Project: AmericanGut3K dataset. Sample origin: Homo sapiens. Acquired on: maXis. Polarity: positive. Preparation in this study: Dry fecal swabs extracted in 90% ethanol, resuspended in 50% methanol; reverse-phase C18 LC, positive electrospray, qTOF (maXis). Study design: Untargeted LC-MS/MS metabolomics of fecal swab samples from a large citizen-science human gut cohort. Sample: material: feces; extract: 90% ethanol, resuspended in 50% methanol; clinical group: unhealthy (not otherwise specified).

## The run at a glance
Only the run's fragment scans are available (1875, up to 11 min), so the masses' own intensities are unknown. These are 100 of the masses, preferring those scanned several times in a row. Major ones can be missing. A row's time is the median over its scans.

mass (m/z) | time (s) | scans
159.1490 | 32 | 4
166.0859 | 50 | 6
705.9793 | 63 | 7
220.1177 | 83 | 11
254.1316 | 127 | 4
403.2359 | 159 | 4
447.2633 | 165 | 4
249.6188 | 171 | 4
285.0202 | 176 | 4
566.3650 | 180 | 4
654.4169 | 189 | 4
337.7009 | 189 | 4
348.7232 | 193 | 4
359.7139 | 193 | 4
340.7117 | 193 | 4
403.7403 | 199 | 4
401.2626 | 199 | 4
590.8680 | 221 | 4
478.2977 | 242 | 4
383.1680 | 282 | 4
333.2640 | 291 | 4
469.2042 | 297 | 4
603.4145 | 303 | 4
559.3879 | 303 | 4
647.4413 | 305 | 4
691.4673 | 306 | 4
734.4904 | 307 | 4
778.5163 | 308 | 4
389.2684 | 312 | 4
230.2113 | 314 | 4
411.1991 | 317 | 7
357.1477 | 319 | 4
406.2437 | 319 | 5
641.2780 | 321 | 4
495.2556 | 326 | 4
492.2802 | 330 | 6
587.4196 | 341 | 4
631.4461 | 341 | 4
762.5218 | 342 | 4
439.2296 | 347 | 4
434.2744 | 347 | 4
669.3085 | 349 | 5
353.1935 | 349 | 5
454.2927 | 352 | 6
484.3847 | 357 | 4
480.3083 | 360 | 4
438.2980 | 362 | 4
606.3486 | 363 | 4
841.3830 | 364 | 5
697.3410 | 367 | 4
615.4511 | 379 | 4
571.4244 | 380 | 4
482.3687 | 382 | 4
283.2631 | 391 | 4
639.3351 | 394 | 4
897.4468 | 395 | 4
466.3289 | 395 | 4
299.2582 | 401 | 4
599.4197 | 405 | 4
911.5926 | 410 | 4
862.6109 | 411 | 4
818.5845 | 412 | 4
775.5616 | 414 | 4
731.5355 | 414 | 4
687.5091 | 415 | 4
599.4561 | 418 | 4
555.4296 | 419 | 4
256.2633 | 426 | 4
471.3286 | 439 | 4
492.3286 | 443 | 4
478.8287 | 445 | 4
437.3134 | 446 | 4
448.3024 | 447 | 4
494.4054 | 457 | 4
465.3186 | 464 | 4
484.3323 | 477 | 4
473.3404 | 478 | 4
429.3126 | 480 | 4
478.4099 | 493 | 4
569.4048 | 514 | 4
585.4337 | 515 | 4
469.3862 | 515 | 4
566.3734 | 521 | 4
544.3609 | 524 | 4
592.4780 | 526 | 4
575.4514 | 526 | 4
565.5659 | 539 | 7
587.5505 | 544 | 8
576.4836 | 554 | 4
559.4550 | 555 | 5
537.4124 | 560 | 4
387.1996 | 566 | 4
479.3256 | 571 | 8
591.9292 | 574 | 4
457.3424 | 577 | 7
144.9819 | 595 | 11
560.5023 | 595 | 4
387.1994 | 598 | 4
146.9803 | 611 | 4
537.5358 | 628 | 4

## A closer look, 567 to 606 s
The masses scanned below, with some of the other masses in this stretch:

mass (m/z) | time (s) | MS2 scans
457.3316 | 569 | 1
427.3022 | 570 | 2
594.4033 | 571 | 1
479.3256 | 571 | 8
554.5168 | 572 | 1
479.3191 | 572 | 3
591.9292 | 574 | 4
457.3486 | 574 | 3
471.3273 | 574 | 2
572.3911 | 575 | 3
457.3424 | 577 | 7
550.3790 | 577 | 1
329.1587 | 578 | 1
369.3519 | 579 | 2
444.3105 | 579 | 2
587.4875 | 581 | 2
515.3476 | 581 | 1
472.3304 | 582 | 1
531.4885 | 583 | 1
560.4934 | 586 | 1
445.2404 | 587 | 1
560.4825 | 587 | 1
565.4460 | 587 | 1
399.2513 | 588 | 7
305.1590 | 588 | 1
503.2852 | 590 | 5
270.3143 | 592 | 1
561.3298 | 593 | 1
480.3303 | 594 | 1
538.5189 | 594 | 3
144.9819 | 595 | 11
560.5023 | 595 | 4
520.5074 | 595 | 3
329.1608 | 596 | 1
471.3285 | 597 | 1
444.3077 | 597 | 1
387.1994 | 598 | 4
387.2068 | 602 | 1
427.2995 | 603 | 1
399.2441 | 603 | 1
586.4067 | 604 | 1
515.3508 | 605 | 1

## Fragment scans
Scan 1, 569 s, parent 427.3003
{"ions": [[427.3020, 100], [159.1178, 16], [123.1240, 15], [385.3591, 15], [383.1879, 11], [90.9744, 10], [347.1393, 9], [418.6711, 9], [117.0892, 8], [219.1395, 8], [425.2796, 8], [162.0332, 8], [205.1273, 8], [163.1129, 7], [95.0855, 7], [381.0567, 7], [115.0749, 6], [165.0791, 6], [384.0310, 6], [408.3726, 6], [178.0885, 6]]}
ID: Best ion formula, uncertain: C22H44NaO6+. A better scan would help confirm this.

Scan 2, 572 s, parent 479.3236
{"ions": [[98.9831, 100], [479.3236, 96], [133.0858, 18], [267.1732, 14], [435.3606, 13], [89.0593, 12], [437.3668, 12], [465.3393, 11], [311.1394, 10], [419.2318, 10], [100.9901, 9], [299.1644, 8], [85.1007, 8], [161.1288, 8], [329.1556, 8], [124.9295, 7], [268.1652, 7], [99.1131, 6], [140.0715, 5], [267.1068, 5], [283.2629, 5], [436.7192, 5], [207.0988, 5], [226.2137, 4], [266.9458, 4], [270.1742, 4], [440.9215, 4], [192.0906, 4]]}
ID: Low-mass fragments fit 89.0593 C4H9O2+, 85.1007 C6H13+. No confident formula. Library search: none.

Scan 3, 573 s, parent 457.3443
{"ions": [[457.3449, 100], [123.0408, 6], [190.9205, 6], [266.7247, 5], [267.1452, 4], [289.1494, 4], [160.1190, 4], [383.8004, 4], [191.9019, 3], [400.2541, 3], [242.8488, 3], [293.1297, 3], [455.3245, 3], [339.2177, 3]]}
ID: Best ion formula, uncertain: C28H45N2O3+. A better scan would help confirm this.

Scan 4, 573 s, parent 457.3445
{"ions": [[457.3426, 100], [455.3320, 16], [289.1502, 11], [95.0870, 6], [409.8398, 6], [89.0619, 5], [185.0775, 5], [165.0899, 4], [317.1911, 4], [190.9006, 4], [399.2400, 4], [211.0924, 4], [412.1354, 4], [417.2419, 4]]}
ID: Best ion formula, uncertain: C28H45N2O3+. A better scan would help confirm this.

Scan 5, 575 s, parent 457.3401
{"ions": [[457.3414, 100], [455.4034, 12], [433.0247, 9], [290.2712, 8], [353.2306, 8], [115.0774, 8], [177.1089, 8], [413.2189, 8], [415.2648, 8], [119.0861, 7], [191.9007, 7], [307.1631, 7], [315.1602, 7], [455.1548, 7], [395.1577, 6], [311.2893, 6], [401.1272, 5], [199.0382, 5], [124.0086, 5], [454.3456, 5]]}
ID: Best ion formula, uncertain: C28H45N2O3+. A better scan would help confirm this.

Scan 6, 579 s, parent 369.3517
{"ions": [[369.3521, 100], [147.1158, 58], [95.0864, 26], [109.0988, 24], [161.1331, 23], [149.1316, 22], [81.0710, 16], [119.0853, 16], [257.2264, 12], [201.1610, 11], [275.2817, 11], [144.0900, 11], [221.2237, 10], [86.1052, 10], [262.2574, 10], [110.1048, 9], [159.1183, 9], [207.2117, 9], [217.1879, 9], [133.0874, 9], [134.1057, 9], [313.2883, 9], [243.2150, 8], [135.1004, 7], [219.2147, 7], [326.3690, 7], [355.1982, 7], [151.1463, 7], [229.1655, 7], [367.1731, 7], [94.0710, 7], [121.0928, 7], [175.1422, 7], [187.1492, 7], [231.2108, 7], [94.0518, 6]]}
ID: Composition C27H45+; not identified further.

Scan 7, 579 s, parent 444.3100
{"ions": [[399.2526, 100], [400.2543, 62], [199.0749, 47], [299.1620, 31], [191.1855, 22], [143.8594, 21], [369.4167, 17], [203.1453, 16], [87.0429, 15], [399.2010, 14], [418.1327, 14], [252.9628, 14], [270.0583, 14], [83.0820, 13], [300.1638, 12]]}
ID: Neutral losses: C2H7N to 399.2526. Low-mass fragments fit 87.0429 C4H7O2+. No confident formula. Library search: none.

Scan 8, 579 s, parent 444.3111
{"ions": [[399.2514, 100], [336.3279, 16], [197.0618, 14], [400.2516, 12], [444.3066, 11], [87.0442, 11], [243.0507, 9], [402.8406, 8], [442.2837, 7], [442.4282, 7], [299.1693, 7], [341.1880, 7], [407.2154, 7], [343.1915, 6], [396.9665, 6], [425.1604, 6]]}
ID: Neutral losses: C2H7N to 399.2514. Low-mass fragments fit 87.0442 C4H7O2+. Tentative formulas, best first: C27H42NO4+ 0.20. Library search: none.

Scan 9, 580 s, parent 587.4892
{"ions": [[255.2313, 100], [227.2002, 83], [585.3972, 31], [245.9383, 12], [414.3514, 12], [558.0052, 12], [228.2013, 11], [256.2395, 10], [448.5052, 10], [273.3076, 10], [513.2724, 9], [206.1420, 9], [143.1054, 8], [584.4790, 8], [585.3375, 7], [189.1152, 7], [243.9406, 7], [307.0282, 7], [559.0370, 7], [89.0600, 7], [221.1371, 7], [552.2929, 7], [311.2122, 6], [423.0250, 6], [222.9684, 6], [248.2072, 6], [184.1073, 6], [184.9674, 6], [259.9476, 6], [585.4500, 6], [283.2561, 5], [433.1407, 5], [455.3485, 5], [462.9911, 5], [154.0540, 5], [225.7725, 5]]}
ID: Best ion formula, uncertain: C34H67O7+.
Fragment ions: 143.1054 = C8H15O2+; 227.2002 = C14H27O2+; 255.2313 = C16H31O2+

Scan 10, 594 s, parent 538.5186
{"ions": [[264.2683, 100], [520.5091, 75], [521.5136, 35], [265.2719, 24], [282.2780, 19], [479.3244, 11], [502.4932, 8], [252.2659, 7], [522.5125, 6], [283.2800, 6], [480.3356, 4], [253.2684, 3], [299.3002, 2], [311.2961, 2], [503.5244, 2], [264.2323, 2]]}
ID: ceramide; Cer 18:1;O2/16:0; C34H67NO3; [M+H]+.
Fragment ions: 264.2683 = C18H34N+; 282.2780 = C18H36NO+; 520.5091 = C34H66NO2+

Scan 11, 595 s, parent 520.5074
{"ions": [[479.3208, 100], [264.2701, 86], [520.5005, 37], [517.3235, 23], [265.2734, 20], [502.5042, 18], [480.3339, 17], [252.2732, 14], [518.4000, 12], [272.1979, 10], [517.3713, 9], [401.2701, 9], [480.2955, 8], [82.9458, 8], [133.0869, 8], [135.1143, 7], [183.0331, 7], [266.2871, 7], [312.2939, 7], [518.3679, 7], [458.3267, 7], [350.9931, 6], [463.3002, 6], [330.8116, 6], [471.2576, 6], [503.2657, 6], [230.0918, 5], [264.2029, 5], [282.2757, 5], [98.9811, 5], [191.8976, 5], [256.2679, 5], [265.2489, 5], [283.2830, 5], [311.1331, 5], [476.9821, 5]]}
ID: Comes out with scan 10, and together they fit one molecule, C34H67NO3, as [M+H]+ there and [M+H-H2O]+ here. The ion is then C34H66NO2+.

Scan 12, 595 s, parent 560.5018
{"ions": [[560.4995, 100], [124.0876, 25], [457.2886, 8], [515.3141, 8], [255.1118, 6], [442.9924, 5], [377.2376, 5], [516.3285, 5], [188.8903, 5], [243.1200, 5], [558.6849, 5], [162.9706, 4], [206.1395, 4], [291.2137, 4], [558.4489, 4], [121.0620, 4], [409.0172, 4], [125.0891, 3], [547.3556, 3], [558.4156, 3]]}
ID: Elutes with scan 10, and together they fit one molecule, C34H67NO3, as [M+H]+ there and [M+Na]+ here. From this scan alone: Best ion formula, uncertain: C36H66NO3+. A better scan would help confirm this.

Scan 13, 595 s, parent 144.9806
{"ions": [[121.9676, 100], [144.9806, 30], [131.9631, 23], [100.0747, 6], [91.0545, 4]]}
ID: Best ion formula, uncertain: C2H7ClO3P+. A better scan would help confirm this. Some main peaks are unassigned, so the spectrum may be mixed.

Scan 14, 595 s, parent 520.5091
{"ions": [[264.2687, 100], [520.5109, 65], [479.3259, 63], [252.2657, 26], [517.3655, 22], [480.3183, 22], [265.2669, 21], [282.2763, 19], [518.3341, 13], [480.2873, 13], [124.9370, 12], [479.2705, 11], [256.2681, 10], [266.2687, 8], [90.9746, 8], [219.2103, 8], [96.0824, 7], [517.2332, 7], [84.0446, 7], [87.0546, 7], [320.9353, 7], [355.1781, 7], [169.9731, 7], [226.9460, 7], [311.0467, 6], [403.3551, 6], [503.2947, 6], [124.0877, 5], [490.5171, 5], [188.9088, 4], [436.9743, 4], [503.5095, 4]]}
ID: Appears at about the same time as scan 10, and together they fit one molecule, C34H67NO3, as [M+H]+ there and [M+H-H2O]+ here. That would make the ion C34H66NO2+.

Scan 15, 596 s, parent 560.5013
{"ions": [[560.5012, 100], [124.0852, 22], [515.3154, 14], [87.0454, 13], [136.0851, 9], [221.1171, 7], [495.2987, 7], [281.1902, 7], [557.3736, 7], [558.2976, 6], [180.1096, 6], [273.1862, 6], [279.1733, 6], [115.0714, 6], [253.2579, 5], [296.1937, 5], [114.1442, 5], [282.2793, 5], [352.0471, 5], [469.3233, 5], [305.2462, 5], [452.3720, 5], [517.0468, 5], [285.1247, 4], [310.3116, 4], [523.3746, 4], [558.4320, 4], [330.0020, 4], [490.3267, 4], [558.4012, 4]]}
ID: Elutes with scan 10, and the two masses fit one molecule, C34H67NO3, as [M+H]+ there and [M+Na]+ here. From this scan alone: Composition C36H66NO3+; not identified further. A better scan would help confirm this.

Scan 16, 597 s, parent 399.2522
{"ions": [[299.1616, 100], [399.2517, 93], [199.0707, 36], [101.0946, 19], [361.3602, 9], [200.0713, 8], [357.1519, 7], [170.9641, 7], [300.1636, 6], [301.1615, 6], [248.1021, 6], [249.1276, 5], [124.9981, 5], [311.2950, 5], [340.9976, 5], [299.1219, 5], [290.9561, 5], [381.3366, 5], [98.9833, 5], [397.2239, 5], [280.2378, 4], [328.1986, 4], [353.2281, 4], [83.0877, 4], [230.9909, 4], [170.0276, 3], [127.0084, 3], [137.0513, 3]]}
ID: [M+H]+ of C18H39O7P; best candidate, uncertain: Tri(butoxyethyl)phosphate, CCCCOCCOP(=O)(OCCOCCCC)OCCOCCCC. Class: Organic phosphoric acids and derivatives.
Fragment ions: 98.9833 = H4O4P+; 299.1616 = C12H28O6P+; 399.2517 = C18H40O7P+ (precursor)
Possible structures for C18H39O7P [M+H]+ (probability): Tri(butoxyethyl)phosphate, CCCCOCCOP(=O)(OCCOCCCC)OCCOCCCC, p=65%; tris[1-(2-methylpropoxy)ethyl] phosphate, CC(C)COC(C)OP(=O)(OC(C)OCC(C)C)OC(C)OCC(C)C, p=9%; something else, p=26%

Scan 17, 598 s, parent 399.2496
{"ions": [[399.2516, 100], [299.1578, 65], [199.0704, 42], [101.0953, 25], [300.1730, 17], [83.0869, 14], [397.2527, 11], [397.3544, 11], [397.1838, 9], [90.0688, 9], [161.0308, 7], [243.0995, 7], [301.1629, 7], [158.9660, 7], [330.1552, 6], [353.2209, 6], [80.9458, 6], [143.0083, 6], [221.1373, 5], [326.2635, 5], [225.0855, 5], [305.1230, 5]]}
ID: Best ion formula, uncertain: C18H40O7P+. A better scan would help confirm this.

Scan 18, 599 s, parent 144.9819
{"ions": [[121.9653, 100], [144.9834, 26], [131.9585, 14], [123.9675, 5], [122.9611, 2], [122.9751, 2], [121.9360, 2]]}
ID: Likely inorganic or metal-containing ion.

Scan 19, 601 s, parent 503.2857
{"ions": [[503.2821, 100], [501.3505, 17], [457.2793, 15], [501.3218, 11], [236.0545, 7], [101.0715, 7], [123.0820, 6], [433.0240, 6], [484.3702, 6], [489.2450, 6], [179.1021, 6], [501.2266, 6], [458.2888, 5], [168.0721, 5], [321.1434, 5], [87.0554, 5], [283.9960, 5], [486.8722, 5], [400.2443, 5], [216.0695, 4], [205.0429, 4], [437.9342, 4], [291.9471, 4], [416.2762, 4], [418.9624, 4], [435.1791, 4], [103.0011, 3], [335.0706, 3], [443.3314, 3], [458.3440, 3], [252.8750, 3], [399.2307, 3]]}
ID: Neutral losses: CH2O2 to 457.2793. Low-mass fragments fit 101.0715 C4H9N2O+, 87.0554 C3H7N2O+. No confident formula. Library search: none.

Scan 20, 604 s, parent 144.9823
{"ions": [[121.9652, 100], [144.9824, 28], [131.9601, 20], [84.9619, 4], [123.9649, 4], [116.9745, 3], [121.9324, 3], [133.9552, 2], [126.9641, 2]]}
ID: Likely inorganic or metal-containing ion.

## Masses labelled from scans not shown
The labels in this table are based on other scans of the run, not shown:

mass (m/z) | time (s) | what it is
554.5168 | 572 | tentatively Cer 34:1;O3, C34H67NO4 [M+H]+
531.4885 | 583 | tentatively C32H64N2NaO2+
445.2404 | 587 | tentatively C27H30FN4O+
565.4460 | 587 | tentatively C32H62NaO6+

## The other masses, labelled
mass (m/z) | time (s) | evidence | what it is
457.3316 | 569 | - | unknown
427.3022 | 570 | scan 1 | tentatively C22H44NaO6+
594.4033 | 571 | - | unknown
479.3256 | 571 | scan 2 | unknown
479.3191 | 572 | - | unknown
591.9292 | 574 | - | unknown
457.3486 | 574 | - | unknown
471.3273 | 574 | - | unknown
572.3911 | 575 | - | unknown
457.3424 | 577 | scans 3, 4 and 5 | tentatively C28H45N2O3+
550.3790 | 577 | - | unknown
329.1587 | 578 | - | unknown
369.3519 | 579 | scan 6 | probably C27H45+
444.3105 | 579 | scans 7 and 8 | unknown
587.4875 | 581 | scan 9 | tentatively C34H67O7+
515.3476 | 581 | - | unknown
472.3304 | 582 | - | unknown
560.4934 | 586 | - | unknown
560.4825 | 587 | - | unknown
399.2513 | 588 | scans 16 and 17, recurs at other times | tentatively Tri(butoxyethyl)phosphate, C18H39O7P [M+H]+, usually a lab contaminant (perhaps background, or a peak's tail)
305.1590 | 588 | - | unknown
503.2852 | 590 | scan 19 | unknown
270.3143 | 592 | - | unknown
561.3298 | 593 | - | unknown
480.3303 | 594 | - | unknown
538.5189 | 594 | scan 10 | Cer 18:1;O2/16:0, C34H67NO3 [M+H]+
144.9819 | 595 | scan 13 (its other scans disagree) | tentatively C2H7ClO3P+ (the spectrum may be mixed)
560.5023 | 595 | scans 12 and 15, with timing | tentatively C36H66NO3+, though it may just be [M+Na]+ of the molecule that gives 538.5189 (Cer 18:1;O2/16:0)
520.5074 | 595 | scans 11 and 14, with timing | probably [M+H-H2O]+ of the molecule that gives 538.5189 (Cer 18:1;O2/16:0)
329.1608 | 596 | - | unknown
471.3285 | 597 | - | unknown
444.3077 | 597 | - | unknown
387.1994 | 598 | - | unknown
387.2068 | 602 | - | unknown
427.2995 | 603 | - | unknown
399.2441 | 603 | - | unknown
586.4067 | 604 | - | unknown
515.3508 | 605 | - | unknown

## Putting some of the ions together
- At 594 s, 2 masses probably come from one molecule, Cer 18:1;O2/16:0 (C34H67NO3): 538.5189 [M+H]+ and 520.5074 [M+H-H2O]+.